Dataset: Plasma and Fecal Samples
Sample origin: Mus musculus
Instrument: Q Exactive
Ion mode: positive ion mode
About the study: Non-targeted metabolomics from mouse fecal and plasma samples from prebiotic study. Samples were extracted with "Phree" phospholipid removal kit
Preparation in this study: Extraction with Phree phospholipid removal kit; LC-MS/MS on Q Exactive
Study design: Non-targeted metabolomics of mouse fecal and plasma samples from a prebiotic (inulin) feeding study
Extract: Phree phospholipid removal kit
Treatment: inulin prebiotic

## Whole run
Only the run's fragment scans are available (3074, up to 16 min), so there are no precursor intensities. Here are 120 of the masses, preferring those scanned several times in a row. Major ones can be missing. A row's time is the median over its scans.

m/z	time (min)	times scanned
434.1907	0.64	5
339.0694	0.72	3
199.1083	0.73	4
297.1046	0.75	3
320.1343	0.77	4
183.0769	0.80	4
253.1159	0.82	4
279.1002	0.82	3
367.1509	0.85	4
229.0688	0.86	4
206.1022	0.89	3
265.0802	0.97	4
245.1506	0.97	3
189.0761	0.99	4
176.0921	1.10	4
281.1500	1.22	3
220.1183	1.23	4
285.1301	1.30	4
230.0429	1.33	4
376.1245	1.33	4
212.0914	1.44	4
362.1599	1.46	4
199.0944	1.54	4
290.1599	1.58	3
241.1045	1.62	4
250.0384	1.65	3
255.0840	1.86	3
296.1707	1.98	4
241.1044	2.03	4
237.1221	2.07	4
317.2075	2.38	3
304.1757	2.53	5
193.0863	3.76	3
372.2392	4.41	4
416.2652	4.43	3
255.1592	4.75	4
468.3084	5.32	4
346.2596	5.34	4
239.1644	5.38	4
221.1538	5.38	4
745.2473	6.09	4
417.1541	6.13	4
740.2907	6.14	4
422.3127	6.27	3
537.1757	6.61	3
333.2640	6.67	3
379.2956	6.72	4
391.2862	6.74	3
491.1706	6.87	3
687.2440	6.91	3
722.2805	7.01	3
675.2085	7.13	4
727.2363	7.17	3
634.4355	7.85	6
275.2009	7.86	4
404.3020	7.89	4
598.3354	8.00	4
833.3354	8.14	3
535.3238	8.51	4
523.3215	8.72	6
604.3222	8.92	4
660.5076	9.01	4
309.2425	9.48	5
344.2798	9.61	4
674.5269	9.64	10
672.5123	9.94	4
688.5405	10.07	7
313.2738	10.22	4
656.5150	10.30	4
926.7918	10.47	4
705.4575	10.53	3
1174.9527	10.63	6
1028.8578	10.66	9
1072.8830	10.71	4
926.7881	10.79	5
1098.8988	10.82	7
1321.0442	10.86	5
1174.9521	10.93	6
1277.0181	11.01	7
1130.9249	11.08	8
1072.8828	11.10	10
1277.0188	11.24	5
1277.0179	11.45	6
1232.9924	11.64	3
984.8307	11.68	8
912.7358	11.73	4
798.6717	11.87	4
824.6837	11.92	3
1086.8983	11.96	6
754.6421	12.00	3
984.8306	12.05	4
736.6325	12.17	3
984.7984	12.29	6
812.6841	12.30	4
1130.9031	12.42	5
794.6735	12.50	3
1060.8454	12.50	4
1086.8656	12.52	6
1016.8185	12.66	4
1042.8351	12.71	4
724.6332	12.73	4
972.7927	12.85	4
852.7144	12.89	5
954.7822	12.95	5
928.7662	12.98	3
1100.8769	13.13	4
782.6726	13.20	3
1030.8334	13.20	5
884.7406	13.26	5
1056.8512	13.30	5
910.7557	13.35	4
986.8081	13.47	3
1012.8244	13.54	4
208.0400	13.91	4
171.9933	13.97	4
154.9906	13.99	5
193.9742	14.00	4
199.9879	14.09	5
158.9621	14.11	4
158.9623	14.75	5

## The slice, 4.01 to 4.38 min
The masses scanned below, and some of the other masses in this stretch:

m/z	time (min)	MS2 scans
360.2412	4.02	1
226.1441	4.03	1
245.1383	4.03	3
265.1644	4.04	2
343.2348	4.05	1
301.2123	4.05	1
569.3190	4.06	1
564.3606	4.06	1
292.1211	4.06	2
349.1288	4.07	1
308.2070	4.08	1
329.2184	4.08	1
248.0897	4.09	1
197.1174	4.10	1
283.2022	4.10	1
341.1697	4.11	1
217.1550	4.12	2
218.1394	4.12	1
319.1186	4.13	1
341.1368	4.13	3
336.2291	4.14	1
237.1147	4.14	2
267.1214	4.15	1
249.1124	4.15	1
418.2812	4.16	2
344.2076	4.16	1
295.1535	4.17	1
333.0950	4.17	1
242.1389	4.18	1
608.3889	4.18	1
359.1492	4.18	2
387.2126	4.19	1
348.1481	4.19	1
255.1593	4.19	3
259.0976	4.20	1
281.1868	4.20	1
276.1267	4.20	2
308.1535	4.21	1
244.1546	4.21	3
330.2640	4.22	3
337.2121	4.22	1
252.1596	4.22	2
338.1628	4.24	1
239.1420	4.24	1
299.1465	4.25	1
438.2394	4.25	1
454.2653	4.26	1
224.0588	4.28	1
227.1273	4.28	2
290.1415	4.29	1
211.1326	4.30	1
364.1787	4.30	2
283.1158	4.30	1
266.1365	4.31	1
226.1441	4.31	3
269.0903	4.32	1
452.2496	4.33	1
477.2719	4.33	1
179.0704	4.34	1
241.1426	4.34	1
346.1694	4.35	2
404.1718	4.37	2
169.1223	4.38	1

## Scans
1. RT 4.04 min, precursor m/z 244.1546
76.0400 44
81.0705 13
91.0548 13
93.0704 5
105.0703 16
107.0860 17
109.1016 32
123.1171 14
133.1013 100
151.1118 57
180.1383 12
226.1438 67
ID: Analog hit: 3-hydroxynonanoyl glycine | CCCCCCC(O)CC(=O)NCC(=O)O | [M+H]+ | delta +12.0000 | +C. Likely C12H21NO4, observed as [M+H]+. Treat the relationship as a lead only.
Peak assignments:
76.0400: C2H6NO2+
81.0705: C6H9+
91.0548: C7H7+
93.0704: C7H9+
105.0703: C8H9+
107.0860: C8H11+
109.1016: C8H13+
123.1171: C9H15+
133.1013: C10H13+
151.1118: C10H15O+ (loss of C2H7NO3)
180.1383: C11H18NO+ (loss of CH2O2 + H2O)
226.1438: C12H20NO3+ (loss of H2O)

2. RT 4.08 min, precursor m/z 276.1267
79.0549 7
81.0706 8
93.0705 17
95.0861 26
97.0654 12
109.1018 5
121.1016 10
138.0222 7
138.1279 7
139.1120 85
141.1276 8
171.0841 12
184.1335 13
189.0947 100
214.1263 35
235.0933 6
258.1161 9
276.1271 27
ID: Composition C12H22NO4S+; not identified further. Estimated probability 0.97. Class: Carboxylic acids and derivatives.
Peak assignments:
79.0549: C6H7+
81.0706: C6H9+
93.0705: C7H9+
95.0861: C7H11+
97.0654: C6H9O+
109.1018: C8H13+
121.1016: C9H13+
138.0222: C3H8NO3S+
138.1279: C9H16N+
139.1120: C9H15O+
141.1276: C9H17O+
171.0841: C9H15OS+
184.1335: C10H18NO2+ (loss of C2H4O2S)
189.0947: C9H17O2S+ (loss of C3H5NO2)
214.1263: C11H20NOS+ (loss of CH2O3)
258.1161: C12H20NO3S+ (loss of H2O)
276.1271: C12H22NO4S+ (precursor)

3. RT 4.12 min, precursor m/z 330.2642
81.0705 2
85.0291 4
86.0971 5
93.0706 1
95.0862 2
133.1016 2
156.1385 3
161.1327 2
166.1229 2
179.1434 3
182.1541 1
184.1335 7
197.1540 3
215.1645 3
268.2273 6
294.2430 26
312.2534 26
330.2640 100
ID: C18H36NO4+; most likely C18H35NO4 as [M+H]+. No structure assigned. Estimated probability 0.78.
Peak assignments:
81.0705: C6H9+
85.0291: C4H5O2+
86.0971: C5H12N+
93.0706: C7H9+
95.0862: C7H11+
133.1016: C10H13+
156.1385: C9H18NO+
161.1327: C12H17+
166.1229: C10H16NO+
179.1434: C12H19O+
182.1541: C11H20NO+
184.1335: C10H18NO2+
197.1540: C12H21O2+
215.1645: C12H23O3+
268.2273: C16H30NO2+ (loss of C2H6O2)
294.2430: C18H32NO2+ (loss of 2 H2O)
312.2534: C18H34NO3+ (loss of H2O)
330.2640: C18H36NO4+ (precursor)

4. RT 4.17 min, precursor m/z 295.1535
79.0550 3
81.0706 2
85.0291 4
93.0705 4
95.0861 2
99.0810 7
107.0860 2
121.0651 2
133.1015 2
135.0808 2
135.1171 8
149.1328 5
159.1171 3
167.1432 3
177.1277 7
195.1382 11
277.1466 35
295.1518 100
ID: Tentative composition C14H24NaO5+. Another ion of the same compound would help confirm this. Estimated probability 0.75.
Peak assignments:
79.0550: C6H7+
81.0706: C6H9+
85.0291: C4H5O2+
93.0705: C7H9+
95.0861: C7H11+
99.0810: C6H11O+
107.0860: C8H11+
121.0651: C8H9O+
133.1015: C10H13+
135.0808: C9H11O+
135.1171: C10H15+
149.1328: C11H17+
159.1171: C12H15+
167.1432: C11H19O+
177.1277: C12H17O+
195.1382: C12H19O2+
295.1518: C14H24NaO5+ (precursor)

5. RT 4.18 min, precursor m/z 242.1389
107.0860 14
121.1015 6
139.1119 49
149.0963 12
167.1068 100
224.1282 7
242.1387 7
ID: Composition C12H20NO4+; not identified further. Estimated probability 0.99.
Peak assignments:
107.0860: C8H11+
121.1015: C9H13+
139.1119: C9H15O+
149.0963: C10H13O+ (loss of C2H7NO3)
167.1068: C10H15O2+ (loss of C2H5NO2)
224.1282: C12H18NO3+ (loss of H2O)
242.1387: C12H20NO4+ (precursor)

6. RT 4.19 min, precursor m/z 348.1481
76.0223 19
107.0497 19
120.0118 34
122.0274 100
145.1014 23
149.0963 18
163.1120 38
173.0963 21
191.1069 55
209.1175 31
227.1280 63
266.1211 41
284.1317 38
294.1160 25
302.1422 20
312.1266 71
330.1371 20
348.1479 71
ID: C15H26NO6S+; most likely C15H25NO6S as [M+H]+. No structure assigned. Estimated probability 0.87.
Peak assignments:
76.0223: C2H6NS+
107.0497: C7H7O+
120.0118: C3H6NO2S+
122.0274: C3H8NO2S+
145.1014: C11H13+
149.0963: C10H13O+
163.1120: C11H15O+
173.0963: C12H13O+
191.1069: C12H15O2+
209.1175: C12H17O3+
227.1280: C12H19O4+
266.1211: C14H20NO2S+
284.1317: C14H22NO3S+ (loss of CH2O2 + H2O)
294.1160: C15H20NO3S+ (loss of 3 H2O)
302.1422: C14H24NO4S+ (loss of CH2O2)
312.1266: C15H22NO4S+ (loss of 2 H2O)
330.1371: C15H24NO5S+ (loss of H2O)
348.1479: C15H26NO6S+ (precursor)
Possible structures for C15H25NO6S [M+H]+ (probability):
NC(CSC(C=CCCCCCCC(=O)O)CC(=O)O)C(=O)O (in silico) 0.06
NC(CSC1CC(=O)OC1CCCCCCCC(=O)O)C(=O)O (in silico) 0.04
other 0.90

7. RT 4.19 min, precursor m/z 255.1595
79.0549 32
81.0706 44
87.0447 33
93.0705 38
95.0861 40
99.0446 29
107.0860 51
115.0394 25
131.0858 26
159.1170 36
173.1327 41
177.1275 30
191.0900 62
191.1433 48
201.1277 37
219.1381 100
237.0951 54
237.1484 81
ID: C14H23O4+; most likely C14H22O4 as [M+H]+. No structure assigned. Estimated probability 0.70.
Peak assignments:
79.0549: C6H7+
81.0706: C6H9+
87.0447: C4H7O2+
93.0705: C7H9+
95.0861: C7H11+
99.0446: C5H7O2+
107.0860: C8H11+
115.0394: C5H7O3+
131.0858: C10H11+
159.1170: C12H15+
173.1327: C13H17+
177.1275: C12H17O+ (loss of C2H6O3)
191.1433: C13H19O+ (loss of CH2O2 + H2O)
201.1277: C14H17O+ (loss of 3 H2O)
219.1381: C14H19O2+ (loss of 2 H2O)
237.1484: C14H21O3+ (loss of H2O)

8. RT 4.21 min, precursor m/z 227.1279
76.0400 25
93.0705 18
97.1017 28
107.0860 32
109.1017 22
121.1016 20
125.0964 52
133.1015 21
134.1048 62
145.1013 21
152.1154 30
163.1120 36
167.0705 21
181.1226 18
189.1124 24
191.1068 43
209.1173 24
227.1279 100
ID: C12H19O4+; most likely C12H18O4 as [M+H]+. No structure assigned. Estimated probability 0.91.
Peak assignments:
93.0705: C7H9+
97.1017: C7H13+
107.0860: C8H11+
109.1017: C8H13+
121.1016: C9H13+
125.0964: C8H13O+
133.1015: C10H13+ (loss of C2H6O4)
145.1013: C11H13+
163.1120: C11H15O+ (loss of CH2O2 + H2O)
167.0705: C9H11O3+ (loss of C3H8O)
181.1226: C11H17O2+ (loss of CH2O2)
189.1124: C9H17O4+ (loss of C3H2)
191.1068: C12H15O2+ (loss of 2 H2O)
209.1173: C12H17O3+ (loss of H2O)
227.1279: C12H19O4+ (precursor)

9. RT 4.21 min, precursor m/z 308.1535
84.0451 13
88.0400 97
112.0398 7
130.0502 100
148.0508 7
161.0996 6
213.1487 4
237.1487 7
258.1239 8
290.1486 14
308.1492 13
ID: Tentative composition C13H26NO5S+. Another ion of the same compound would help confirm this. Estimated probability 0.55.
Peak assignments:
84.0451: C4H6NO+
88.0400: C3H6NO2+
112.0398: C5H6NO2+
130.0502: C5H8NO3+
161.0996: C8H17OS+
213.1487: C12H21O3+ (loss of CH5NO2S)

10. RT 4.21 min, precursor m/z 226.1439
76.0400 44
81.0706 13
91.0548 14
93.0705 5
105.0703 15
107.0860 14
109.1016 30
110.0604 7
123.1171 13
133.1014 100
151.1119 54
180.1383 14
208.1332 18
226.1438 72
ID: Level 3: related to the [M+H-H2O]+ ion of 3-hydroxynonanoyl glycine, CCCCCCC(O)CC(=O)NCC(=O)O, with +C (+12.0000 Da). That gives C12H20NO3+. The scaffold is a hypothesis.
Peak assignments:
76.0400: C2H6NO2+
81.0706: C6H9+
91.0548: C7H7+
93.0705: C7H9+
105.0703: C8H9+
107.0860: C8H11+
109.1016: C8H13+
123.1171: C9H15+
133.1014: C10H13+ (loss of C2H7NO3)
151.1119: C10H15O+ (loss of C2H5NO2)
180.1383: C11H18NO+ (loss of CH2O2)
208.1332: C12H18NO2+ (loss of H2O)
226.1438: C12H20NO3+ (precursor)

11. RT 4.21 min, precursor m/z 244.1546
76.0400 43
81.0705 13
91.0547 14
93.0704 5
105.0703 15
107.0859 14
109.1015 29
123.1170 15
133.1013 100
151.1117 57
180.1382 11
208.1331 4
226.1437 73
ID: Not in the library, but it fragments like 3-hydroxynonanoyl glycine (CCCCCCC(O)CC(=O)NCC(=O)O) offset by +12.0000 = +C. So [M+H]+ of C12H21NO4. The formula is firmer than the structure.
Peak assignments:
76.0400: C2H6NO2+
81.0705: C6H9+
91.0547: C7H7+
93.0704: C7H9+
105.0703: C8H9+
107.0859: C8H11+
109.1015: C8H13+
123.1170: C9H15+
133.1013: C10H13+
151.1117: C10H15O+ (loss of C2H7NO3)
180.1382: C11H18NO+ (loss of CH2O2 + H2O)
208.1331: C12H18NO2+ (loss of 2 H2O)
226.1437: C12H20NO3+ (loss of H2O)

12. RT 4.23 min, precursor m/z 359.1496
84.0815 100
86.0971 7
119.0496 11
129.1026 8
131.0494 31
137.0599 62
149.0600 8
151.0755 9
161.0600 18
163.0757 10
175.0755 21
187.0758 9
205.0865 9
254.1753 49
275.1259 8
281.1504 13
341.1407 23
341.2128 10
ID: Mass differences fit H2O to 341.1407. By mass alone: 129.1026 C6H13N2O+, 86.0971 C5H12N+, 84.0815 C5H10N+. Possible markers: 84.0815 (lysine or pipecolate immonium).

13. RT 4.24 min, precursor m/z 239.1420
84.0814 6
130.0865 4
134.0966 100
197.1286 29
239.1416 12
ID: Tentative composition C17H19O+. Possibly formed in the source. Some main peaks are unassigned, so the spectrum may be mixed.

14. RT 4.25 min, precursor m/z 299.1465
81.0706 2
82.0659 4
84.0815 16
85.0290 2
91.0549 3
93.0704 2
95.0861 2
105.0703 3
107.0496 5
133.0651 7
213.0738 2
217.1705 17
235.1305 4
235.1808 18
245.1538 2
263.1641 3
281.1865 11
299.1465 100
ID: Mass differences fit CH2O2 + H2O to 235.1305. By mass alone: 107.0496 C7H7O+, 105.0703 C8H9+, 95.0861 C7H11+, 93.0704 C7H9+, 91.0549 C7H7+, 85.0290 C4H5O2+, 84.0815 C5H10N+, 82.0659 C5H8N+, 81.0706 C6H9+. Possible markers: 91.0549 (benzyl or tropylium), 84.0815 (lysine or pipecolate immonium).

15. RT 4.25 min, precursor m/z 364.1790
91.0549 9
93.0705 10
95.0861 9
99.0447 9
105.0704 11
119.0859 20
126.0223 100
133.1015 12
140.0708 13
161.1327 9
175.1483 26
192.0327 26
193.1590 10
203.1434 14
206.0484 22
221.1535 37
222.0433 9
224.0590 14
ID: Tentative composition C16H30NO6S+. Another ion of the same compound would help confirm this. Estimated probability 0.76.
Peak assignments:
91.0549: C7H7+
93.0705: C7H9+
95.0861: C7H11+
99.0447: C5H7O2+
105.0704: C8H9+
119.0859: C9H11+
126.0223: C2H8NO3S+
133.1015: C10H13+
140.0708: C7H10NO2+
161.1327: C12H17+
175.1483: C13H19+
192.0327: C6H10NO4S+
193.1590: C13H21O+
203.1434: C14H19O+
206.0484: C7H12NO4S+
221.1535: C14H21O2+
222.0433: C7H12NO5S+
224.0590: C7H14NO5S+

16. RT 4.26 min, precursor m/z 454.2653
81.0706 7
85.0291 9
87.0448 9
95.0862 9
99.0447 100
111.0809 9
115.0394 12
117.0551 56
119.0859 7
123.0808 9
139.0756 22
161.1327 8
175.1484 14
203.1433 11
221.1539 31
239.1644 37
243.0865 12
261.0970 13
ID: C20H40NO10+; most likely C20H36O10 as [M+NH4]+. No structure assigned. Estimated probability 0.95.
Peak assignments:
81.0706: C6H9+
85.0291: C4H5O2+
87.0448: C4H7O2+
95.0862: C7H11+
99.0447: C5H7O2+
111.0809: C7H11O+
115.0394: C5H7O3+
117.0551: C5H9O3+
119.0859: C9H11+
123.0808: C8H11O+
139.0756: C8H11O2+
161.1327: C12H17+
175.1484: C13H19+
203.1433: C14H19O+
221.1539: C14H21O2+
239.1644: C14H23O3+
243.0865: C11H15O6+

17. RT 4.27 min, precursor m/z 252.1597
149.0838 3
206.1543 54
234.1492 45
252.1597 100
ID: C14H22NO3+; most likely C14H21NO3 as [M+H]+. No structure assigned. Estimated probability 0.93.
Peak assignments:
206.1543: C13H20NO+ (loss of CH2O2)
234.1492: C14H20NO2+ (loss of H2O)
252.1597: C14H22NO3+ (precursor)
Possible structures for C14H21NO3 [M+H]+ (probability):
CC(C)CC(NCCc1ccc(O)cc1)C(=O)O 0.10
8-(5-hydroxy-6-methyl-2-pyridinyl)octanoic acid, Cc1nc(CCCCCCCC(=O)O)ccc1O 0.06
2-[(2-hydroxy-2-phenylethyl)amino]-4-methylpentanoic acid, CC(C)CC(NCC(O)c1ccccc1)C(=O)O 0.05
other 0.79

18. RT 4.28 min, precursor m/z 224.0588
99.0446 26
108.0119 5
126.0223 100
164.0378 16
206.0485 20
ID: C7H14NO5S+; most likely C7H13NO5S as [M+H]+. No structure assigned. Estimated probability 0.97. Class: Fatty Acyls.
Peak assignments:
99.0446: C5H7O2+
108.0119: C2H6NO2S+
126.0223: C2H8NO3S+ (loss of C5H6O2)
164.0378: C5H10NO3S+ (loss of C2H4O2)
206.0485: C7H12NO4S+ (loss of H2O)
Possible structures for C7H13NO5S [M+H]+ (probability):
2-(4-oxopentanoylamino)ethanesulfonic acid, CC(=O)CCC(=O)NCCS(=O)(=O)O (in silico) 0.13
other 0.87

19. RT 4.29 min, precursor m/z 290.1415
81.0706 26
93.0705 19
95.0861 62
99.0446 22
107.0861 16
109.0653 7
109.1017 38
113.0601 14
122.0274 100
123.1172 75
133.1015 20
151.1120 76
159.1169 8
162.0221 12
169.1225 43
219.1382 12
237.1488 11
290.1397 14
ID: Tentative composition C13H24NO4S+. Estimated probability 0.84.
Peak assignments:
81.0706: C6H9+
93.0705: C7H9+
95.0861: C7H11+
99.0446: C5H7O2+
107.0861: C8H11+
109.0653: C7H9O+
109.1017: C8H13+
113.0601: C6H9O2+
122.0274: C3H8NO2S+
123.1172: C9H15+
133.1015: C10H13+
151.1120: C10H15O+
159.1169: C12H15+
162.0221: C5H8NO3S+
169.1225: C10H17O2+
290.1397: C13H24NO4S+ (precursor)

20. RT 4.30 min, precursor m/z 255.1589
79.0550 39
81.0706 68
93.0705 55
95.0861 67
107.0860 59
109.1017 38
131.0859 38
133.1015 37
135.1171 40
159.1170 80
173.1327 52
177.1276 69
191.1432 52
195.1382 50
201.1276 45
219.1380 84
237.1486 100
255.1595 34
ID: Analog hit: FA 18:2;O3 | [M+H-H2O]+ | delta -56.0626 | -C4H8. That gives C14H23O4+. The formula is firmer than the structure.
Peak assignments:
79.0550: C6H7+
81.0706: C6H9+
93.0705: C7H9+
95.0861: C7H11+
107.0860: C8H11+
109.1017: C8H13+
131.0859: C10H11+
133.1015: C10H13+
135.1171: C10H15+
159.1170: C12H15+
173.1327: C13H17+
177.1276: C12H17O+ (loss of C2H6O3)
195.1382: C12H19O2+ (loss of C2H4O2)
201.1276: C14H17O+ (loss of 3 H2O)
219.1380: C14H19O2+ (loss of 2 H2O)
237.1486: C14H21O3+ (loss of H2O)
255.1595: C14H23O4+ (precursor)

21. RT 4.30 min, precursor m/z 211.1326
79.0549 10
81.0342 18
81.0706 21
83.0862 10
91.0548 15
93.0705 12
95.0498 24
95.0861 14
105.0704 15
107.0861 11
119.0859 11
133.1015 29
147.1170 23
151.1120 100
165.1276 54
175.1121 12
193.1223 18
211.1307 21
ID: Composition C12H19O3+; not identified further. Estimated probability 1.00.
Peak assignments:
79.0549: C6H7+
81.0342: C5H5O+
81.0706: C6H9+
83.0862: C6H11+
91.0548: C7H7+
93.0705: C7H9+
95.0498: C6H7O+
95.0861: C7H11+
105.0704: C8H9+
107.0861: C8H11+
119.0859: C9H11+ (loss of C3H8O3)
133.1015: C10H13+ (loss of C2H6O3)
147.1170: C11H15+ (loss of CH2O2 + H2O)
151.1120: C10H15O+ (loss of C2H4O2)
165.1276: C11H17O+ (loss of CH2O2)
175.1121: C12H15O+ (loss of 2 H2O)
193.1223: C12H17O2+ (loss of H2O)

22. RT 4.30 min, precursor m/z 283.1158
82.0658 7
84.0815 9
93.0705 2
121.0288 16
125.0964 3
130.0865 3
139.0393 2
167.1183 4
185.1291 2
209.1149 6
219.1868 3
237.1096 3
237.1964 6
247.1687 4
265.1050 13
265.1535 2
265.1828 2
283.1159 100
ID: Mass differences fit H2O to 265.1050, CH2O2 to 237.1096, C2H2O3 to 209.1149. Ranked ion formulas (unconfirmed): C10H15N6O4+ 0.70. Top candidate: [M+H]+ of C10H14N6O4. Under C10H15N6O4+: fragments: 265.1050 C10H13N6O3+, 237.1096 C9H13N6O2+, 209.1149 C8H13N6O+, 130.0865 C6H12NO2+, 84.0815 C5H10N+, 82.0658 C5H8N+.

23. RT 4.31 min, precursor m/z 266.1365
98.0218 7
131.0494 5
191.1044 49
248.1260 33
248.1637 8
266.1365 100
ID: Tentative composition C12H21NNaO4+. Estimated probability 0.82.
Peak assignments:
98.0218: C2H5NNaO2+
131.0494: C9H7O+
191.1044: C10H16NaO2+ (loss of C2H5NO2)
248.1260: C12H19NNaO3+ (loss of H2O)
266.1365: C12H21NNaO4+ (precursor)

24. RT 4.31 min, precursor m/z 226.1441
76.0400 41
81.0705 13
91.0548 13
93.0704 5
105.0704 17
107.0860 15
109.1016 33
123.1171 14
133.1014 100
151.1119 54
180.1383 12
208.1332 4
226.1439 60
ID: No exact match. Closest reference: 3-hydroxynonanoyl glycine, CCCCCCC(O)CC(=O)NCC(=O)O ([M+H-H2O]+ 214.1438), shifted by +12.0000 (+C). Ion formula C12H20NO3+. Treat the relationship as a lead only.
Peak assignments:
76.0400: C2H6NO2+
81.0705: C6H9+
91.0548: C7H7+
93.0704: C7H9+
105.0704: C8H9+
107.0860: C8H11+
109.1016: C8H13+
123.1171: C9H15+
133.1014: C10H13+ (loss of C2H7NO3)
151.1119: C10H15O+ (loss of C2H5NO2)
180.1383: C11H18NO+ (loss of CH2O2)
208.1332: C12H18NO2+ (loss of H2O)
226.1439: C12H20NO3+ (precursor)

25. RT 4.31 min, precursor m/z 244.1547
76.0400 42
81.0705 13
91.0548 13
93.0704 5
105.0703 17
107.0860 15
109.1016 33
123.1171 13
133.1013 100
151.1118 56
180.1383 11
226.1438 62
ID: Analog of 3-hydroxynonanoyl glycine (CCCCCCC(O)CC(=O)NCC(=O)O); mass difference +12.0000, +C. Ion C12H22NO4+, neutral C12H21NO4. The formula is firmer than the structure.
Peak assignments:
76.0400: C2H6NO2+
81.0705: C6H9+
91.0548: C7H7+
93.0704: C7H9+
105.0703: C8H9+
107.0860: C8H11+
109.1016: C8H13+
123.1171: C9H15+
133.1013: C10H13+
151.1118: C10H15O+ (loss of C2H7NO3)
180.1383: C11H18NO+ (loss of CH2O2 + H2O)
226.1438: C12H20NO3+ (loss of H2O)

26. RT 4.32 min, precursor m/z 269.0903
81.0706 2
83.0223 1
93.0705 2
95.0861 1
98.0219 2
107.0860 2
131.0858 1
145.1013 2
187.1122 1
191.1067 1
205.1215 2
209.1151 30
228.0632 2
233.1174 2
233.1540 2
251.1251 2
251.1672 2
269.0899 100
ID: By mass alone: 145.1013 C11H13+, 107.0860 C8H11+, 93.0705 C7H9+, 81.0706 C6H9+.

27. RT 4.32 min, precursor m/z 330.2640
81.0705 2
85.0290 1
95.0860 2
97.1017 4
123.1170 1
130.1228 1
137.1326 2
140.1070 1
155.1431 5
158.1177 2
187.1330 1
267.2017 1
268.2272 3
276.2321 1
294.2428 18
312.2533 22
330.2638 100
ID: C18H36NO4+; most likely C18H35NO4 as [M+H]+. No structure assigned. Estimated probability 0.85.
Peak assignments:
81.0705: C6H9+
85.0290: C4H5O2+
95.0860: C7H11+
97.1017: C7H13+
123.1170: C9H15+
130.1228: C7H16NO+
137.1326: C10H17+
140.1070: C8H14NO+
155.1431: C10H19O+
158.1177: C8H16NO2+
187.1330: C10H19O3+
268.2272: C16H30NO2+ (loss of C2H6O2)
276.2321: C18H30NO+ (loss of 3 H2O)
294.2428: C18H32NO2+ (loss of 2 H2O)
312.2533: C18H34NO3+ (loss of H2O)
330.2638: C18H36NO4+ (precursor)

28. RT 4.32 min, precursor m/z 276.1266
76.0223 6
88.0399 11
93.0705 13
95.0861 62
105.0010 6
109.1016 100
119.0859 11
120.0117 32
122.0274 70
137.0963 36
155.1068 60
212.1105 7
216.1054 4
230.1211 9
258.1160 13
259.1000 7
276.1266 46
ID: Composition C12H22NO4S+; not identified further. Estimated probability 0.99.
Peak assignments:
76.0223: C2H6NS+
88.0399: C3H6NO2+
93.0705: C7H9+
95.0861: C7H11+
105.0010: C3H5O2S+
109.1016: C8H13+
119.0859: C9H11+
120.0117: C3H6NO2S+
122.0274: C3H8NO2S+
137.0963: C9H13O+
155.1068: C9H15O2+
212.1105: C11H18NOS+ (loss of CH2O2 + H2O)
216.1054: C10H18NO2S+ (loss of C2H4O2)
230.1211: C11H20NO2S+ (loss of CH2O2)
258.1160: C12H20NO3S+ (loss of H2O)
259.1000: C12H19O4S+ (loss of NH3)
276.1266: C12H22NO4S+ (precursor)

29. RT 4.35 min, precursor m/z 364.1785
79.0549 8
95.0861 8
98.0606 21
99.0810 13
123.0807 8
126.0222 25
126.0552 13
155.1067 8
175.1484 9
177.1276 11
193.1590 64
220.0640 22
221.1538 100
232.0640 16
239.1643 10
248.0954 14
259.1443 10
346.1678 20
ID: C16H30NO6S+; most likely C16H29NO6S as [M+H]+. No structure assigned. Estimated probability 0.91.
Peak assignments:
79.0549: C6H7+
95.0861: C7H11+
98.0606: C5H8NO+
99.0810: C6H11O+
123.0807: C8H11O+
126.0222: C2H8NO3S+
126.0552: C6H8NO2+
155.1067: C9H15O2+
175.1484: C13H19+
177.1276: C12H17O+
193.1590: C13H21O+
220.0640: C8H14NO4S+
221.1538: C14H21O2+
232.0640: C9H14NO4S+
239.1643: C14H23O3+
248.0954: C10H18NO4S+
346.1678: C16H28NO5S+ (loss of H2O)
Possible structures for C16H29NO6S [M+H]+ (probability):
CCCCCC(=O)CCC(=O)CCCCC(=O)NCCS(=O)(=O)O (in silico) 0.15
CCCCCC(=O)CCCC(=O)CCCC(=O)NCCS(=O)(=O)O (in silico) 0.03
other 0.82

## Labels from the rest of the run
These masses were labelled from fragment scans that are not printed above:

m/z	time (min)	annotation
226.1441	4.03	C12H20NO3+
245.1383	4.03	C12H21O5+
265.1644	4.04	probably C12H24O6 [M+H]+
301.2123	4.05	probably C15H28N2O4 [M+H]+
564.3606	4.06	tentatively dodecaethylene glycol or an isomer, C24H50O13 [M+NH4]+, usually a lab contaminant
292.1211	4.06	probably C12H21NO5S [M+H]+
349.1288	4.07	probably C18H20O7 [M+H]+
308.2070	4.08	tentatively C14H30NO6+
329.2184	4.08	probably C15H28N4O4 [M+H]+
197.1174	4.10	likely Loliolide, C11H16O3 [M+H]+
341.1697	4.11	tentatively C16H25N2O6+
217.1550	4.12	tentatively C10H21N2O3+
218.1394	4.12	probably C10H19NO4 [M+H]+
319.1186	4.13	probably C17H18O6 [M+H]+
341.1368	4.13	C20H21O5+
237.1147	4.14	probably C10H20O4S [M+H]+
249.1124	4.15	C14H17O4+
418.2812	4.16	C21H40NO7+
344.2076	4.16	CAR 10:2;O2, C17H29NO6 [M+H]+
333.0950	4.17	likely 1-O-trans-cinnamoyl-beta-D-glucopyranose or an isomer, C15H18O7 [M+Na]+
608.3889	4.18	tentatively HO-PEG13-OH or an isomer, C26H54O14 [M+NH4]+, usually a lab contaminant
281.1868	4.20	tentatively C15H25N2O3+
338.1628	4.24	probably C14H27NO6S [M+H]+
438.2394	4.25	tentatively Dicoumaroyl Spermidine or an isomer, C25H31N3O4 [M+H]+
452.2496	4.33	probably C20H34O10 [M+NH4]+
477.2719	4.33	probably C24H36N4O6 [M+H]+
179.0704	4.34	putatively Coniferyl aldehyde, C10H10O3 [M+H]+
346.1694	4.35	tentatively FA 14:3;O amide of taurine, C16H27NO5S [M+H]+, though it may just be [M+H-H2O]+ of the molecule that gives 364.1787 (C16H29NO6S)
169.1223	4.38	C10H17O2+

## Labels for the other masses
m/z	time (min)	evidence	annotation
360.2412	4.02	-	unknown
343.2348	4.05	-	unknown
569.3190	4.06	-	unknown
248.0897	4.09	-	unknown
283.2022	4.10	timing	probably [M+H-H2O]+ of the molecule that gives 301.2123 (C15H28N2O4)
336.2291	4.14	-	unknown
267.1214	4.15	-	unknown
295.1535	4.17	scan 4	tentatively C14H24NaO5+
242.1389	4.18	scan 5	C12H20NO4+
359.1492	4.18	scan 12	unknown
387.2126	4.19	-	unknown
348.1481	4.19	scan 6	probably C15H25NO6S [M+H]+
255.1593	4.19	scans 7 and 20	probably C14H22O4 [M+H]+
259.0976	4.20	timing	probably [M+Na]+ of the molecule that gives 237.1147 (C10H20O4S)
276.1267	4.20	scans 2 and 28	C12H22NO4S+
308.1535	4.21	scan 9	tentatively C13H26NO5S+
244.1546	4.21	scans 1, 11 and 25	probably C12H21NO4 [M+H]+
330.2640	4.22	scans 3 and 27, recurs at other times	probably C18H35NO4 [M+H]+ (perhaps background, or a peak's tail)
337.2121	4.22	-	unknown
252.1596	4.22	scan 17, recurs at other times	probably C14H21NO3 [M+H]+ (perhaps background, or a peak's tail)
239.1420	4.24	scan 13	tentatively C17H19O+ (the spectrum may be mixed)
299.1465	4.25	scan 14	unknown
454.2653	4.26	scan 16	probably C20H36O10 [M+NH4]+
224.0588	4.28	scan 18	probably C7H13NO5S [M+H]+
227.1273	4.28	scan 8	probably C12H18O4 [M+H]+
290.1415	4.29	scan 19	tentatively C13H24NO4S+
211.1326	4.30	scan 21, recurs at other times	C12H19O3+ (perhaps background, or a peak's tail)
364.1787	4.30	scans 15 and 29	probably C16H29NO6S [M+H]+
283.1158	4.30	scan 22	unknown
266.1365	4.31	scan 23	tentatively C12H21NNaO4+
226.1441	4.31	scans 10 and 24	C12H20NO3+
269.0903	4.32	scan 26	unknown
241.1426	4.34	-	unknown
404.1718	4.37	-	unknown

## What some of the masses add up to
- At 4.05 min, 2 masses probably come from one molecule, C15H28N2O4: 301.2123 [M+H]+ and 283.2022 [M+H-H2O]+.
- At 4.14 min, 2 masses probably come from one molecule, C10H20O4S: 237.1147 [M+H]+ and 259.0976 [M+Na]+.